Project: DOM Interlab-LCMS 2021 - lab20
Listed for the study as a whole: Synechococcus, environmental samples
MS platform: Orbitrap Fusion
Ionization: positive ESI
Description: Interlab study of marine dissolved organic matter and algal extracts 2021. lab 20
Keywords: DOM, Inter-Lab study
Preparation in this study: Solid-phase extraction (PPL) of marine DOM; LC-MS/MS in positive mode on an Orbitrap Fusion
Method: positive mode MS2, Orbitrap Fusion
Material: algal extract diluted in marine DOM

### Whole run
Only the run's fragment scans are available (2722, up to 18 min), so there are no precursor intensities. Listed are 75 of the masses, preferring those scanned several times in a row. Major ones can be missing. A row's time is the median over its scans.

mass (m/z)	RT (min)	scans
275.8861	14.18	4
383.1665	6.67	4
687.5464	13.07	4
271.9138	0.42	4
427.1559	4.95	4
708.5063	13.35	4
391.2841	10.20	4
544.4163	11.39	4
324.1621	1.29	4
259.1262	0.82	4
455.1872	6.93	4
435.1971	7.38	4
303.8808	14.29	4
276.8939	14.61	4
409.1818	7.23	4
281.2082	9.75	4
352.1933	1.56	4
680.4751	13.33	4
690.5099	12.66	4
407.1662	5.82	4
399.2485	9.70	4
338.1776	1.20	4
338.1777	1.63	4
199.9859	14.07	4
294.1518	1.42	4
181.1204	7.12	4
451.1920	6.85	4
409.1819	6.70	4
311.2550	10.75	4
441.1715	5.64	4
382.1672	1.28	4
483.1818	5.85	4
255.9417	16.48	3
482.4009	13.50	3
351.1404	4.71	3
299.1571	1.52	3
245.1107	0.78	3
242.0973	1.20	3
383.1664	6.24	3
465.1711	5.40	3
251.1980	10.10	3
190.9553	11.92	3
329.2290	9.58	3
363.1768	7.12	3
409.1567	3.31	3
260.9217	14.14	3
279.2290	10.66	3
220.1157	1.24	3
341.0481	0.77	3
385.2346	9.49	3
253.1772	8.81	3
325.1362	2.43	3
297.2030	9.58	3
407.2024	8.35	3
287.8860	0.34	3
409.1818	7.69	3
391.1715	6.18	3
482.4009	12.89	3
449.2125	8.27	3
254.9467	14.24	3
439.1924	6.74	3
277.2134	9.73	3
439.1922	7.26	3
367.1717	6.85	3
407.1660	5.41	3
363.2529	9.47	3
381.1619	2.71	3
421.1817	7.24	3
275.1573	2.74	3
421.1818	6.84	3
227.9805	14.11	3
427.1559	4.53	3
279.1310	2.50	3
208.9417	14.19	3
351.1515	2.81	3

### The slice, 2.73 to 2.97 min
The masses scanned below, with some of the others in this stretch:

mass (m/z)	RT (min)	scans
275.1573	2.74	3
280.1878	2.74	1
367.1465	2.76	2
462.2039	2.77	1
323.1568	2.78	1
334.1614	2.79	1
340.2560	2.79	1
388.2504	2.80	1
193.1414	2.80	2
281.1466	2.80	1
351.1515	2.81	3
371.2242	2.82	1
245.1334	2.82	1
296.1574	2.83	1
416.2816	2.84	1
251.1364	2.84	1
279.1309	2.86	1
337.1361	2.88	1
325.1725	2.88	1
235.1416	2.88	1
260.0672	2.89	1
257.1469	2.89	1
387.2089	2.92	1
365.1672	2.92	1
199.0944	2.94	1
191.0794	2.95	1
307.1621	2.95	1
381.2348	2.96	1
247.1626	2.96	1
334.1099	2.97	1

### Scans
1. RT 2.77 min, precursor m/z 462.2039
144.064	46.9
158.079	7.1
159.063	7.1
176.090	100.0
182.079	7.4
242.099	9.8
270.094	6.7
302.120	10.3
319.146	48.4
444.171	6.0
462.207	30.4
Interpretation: By mass alone: 159.063 C7H11O4+, 158.079 C7H12NO3+, 144.064 C6H10NO3+. Tentative formulas, best first: C19H32N3O10+ 0.54. The first would be C19H31N3O10 as [M+H]+. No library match.

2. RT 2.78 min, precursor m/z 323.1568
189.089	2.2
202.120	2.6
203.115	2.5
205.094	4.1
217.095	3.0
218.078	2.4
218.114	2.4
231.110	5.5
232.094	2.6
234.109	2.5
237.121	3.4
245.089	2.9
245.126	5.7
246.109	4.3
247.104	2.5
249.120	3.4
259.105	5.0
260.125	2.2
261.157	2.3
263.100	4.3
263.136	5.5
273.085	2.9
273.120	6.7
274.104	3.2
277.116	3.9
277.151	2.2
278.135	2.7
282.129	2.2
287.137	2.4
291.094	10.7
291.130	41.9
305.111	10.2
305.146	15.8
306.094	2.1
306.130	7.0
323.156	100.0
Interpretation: Best ion formula, uncertain: C16H23N2O5+. Confidence 0.81.

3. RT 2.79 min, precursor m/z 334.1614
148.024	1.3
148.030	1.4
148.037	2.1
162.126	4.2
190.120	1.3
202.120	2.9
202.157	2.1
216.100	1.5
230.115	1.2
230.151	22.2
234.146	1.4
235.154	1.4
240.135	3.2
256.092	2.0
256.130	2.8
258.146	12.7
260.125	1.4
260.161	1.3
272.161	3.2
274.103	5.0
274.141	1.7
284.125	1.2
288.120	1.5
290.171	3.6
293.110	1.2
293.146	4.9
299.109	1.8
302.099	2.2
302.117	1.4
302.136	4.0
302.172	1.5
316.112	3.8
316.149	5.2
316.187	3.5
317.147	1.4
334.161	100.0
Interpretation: Neutral losses: H2O to 316.149, CH4O to 302.136, CO2 to 290.171, C5H8O4 to 202.120. Ion C18H24NO5+, likely [M+H]+ of C18H23NO5; structure open. Confidence 0.85.

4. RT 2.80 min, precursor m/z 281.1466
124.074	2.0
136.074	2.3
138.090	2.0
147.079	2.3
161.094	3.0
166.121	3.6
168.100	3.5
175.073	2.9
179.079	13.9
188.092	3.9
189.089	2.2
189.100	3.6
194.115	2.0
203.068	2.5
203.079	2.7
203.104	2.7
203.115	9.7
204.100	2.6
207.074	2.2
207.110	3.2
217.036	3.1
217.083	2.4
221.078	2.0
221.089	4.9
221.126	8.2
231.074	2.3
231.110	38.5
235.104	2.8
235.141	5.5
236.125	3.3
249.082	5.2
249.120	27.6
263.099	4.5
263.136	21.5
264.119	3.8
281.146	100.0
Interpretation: Ion C14H21N2O4+, likely [M+H]+ of C14H20N2O4; structure open. Confidence 0.83.

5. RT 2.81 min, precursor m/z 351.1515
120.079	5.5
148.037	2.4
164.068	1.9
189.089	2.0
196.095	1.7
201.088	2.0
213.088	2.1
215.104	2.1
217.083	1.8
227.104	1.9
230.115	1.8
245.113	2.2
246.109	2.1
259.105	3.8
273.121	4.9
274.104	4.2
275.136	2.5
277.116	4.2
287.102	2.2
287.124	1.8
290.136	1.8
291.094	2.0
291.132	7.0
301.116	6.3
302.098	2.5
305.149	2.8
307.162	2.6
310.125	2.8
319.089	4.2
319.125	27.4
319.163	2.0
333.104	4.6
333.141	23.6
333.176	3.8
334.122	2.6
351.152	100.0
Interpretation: Ion formula C17H23N2O6+; adduct and structure open. Confidence 0.97.

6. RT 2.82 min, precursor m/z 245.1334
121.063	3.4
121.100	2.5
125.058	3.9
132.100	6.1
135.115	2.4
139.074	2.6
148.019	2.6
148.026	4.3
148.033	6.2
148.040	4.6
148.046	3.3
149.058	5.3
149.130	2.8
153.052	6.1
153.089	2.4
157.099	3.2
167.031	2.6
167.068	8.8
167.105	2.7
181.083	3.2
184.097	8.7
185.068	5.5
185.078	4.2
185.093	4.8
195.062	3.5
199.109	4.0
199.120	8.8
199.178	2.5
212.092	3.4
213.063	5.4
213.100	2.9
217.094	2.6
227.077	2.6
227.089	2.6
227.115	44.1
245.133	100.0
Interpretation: By mass alone: 157.099 C12H13+, 135.115 C10H15+, 121.100 C9H13+. No formula scored well. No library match.

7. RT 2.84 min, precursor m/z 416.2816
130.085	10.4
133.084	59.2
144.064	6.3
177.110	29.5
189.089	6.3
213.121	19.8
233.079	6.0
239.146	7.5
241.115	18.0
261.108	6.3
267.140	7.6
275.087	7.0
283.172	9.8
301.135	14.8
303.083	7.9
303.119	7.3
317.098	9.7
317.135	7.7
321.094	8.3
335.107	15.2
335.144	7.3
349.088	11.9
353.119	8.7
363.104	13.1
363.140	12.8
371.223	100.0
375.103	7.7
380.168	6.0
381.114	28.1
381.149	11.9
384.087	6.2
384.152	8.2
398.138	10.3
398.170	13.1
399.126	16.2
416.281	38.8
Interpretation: Neutral losses: C2H7N to 371.223. Ion C18H42NO9+, likely [M+NH4]+ of C18H38O9; structure open. Confidence 0.89. Class: Organooxygen compounds. This scan alone may not settle the call.

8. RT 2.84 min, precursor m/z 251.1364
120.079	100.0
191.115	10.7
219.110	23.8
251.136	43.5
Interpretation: Ion formula C13H19N2O3+; adduct and structure open. Confidence 1.00. Class: Carboxylic acids and derivatives.

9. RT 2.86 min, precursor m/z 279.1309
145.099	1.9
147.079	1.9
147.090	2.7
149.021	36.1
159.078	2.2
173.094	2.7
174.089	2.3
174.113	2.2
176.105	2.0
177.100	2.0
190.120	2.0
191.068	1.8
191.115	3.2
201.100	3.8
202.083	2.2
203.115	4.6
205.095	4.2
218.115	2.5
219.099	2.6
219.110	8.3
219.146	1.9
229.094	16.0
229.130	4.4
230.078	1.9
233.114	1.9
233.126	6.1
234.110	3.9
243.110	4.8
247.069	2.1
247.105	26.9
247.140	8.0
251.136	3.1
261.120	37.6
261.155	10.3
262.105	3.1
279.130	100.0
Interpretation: Ion formula C14H19N2O4+; adduct and structure open. Confidence 0.97.

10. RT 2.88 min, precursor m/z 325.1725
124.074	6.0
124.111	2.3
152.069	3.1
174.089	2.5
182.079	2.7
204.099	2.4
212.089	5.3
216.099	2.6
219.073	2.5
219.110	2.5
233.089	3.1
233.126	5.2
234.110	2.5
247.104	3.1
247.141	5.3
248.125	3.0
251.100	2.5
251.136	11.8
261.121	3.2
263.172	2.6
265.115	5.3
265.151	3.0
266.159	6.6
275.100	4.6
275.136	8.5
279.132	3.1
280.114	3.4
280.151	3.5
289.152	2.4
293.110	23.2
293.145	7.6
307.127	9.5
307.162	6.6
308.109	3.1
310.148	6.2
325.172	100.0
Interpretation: Probably not a sample metabolite as such: calcium adduct ion, CaC10H29N4O5+. Confidence 0.64.

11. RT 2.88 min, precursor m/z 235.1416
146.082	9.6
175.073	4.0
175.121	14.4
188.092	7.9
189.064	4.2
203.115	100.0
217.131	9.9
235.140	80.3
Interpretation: Ion C13H19N2O2+, likely [M+H]+ of C13H18N2O2; structure open. Confidence 0.71.

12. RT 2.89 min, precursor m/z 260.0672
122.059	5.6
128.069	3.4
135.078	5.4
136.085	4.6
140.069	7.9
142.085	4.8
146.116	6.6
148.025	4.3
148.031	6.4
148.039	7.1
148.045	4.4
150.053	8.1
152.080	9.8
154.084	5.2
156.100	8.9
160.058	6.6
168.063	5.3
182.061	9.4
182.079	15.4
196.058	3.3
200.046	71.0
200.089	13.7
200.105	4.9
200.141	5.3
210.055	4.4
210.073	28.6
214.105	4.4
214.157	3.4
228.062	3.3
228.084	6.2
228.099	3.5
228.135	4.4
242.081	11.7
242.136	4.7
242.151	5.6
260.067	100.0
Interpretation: Neutral losses: C2H4O2 to 200.046. By mass alone: 160.058 C6H10NO4+, 156.100 C8H14NO2+, 152.080 C7H10N3O+, 140.069 C7H10NO2+, 122.059 C7H8NO+. No formula scored well. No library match.

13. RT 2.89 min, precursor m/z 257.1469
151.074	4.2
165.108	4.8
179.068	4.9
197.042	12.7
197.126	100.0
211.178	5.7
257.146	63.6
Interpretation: Neutral losses: C2H4O2 to 197.126. Best ion formula, uncertain: C12H21N2O4+. Another ion of the same compound would help confirm this. Confidence 0.68.

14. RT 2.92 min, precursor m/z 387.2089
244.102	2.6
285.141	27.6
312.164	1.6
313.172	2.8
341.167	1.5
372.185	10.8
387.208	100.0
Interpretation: Tentative formulas, best first: C18H31N2O7+ 0.73. The first would be C18H30N2O7 as [M+H]+. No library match.

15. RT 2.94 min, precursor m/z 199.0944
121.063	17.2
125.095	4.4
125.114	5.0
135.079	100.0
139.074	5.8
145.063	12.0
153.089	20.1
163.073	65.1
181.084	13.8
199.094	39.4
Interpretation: Ion C10H15O4+, likely [M+H]+ of C10H14O4; structure open. Confidence 0.82.

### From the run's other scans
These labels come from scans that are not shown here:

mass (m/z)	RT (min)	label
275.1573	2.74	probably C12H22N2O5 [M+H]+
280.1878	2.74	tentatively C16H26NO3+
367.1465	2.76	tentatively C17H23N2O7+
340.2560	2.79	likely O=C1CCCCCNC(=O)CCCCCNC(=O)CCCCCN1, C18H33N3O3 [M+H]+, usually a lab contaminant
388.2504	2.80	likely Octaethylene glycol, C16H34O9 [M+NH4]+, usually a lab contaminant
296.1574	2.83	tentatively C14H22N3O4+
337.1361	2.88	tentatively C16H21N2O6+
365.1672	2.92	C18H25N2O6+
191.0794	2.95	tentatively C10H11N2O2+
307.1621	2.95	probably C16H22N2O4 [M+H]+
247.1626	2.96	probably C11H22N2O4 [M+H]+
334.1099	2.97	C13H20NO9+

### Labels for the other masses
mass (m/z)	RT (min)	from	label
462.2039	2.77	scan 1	unassigned
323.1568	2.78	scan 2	tentatively C16H23N2O5+
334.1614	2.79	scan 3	probably C18H23NO5 [M+H]+
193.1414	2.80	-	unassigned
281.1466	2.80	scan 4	probably C14H20N2O4 [M+H]+
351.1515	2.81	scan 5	C17H23N2O6+
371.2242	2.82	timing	probably [M+H]+ of the molecule that gives 388.2504 (likely Octaethylene glycol), usually a lab contaminant
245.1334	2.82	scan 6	unassigned
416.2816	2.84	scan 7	probably C18H38O9 [M+NH4]+, in a PEG-type series, so probably a contaminant
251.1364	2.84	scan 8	C13H19N2O3+
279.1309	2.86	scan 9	C14H19N2O4+
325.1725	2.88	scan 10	probably a calcium adduct ion
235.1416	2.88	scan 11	probably C13H18N2O2 [M+H]+
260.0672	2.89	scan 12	unassigned
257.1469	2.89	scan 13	tentatively C12H21N2O4+
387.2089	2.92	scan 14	unassigned
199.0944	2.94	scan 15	probably C10H14O4 [M+H]+
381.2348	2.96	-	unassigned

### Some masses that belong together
- At 2.80 min, 2 masses probably come from one molecule, likely Octaethylene glycol (C16H34O9), usually a lab contaminant: 388.2504 [M+NH4]+ and 371.2242 [M+H]+.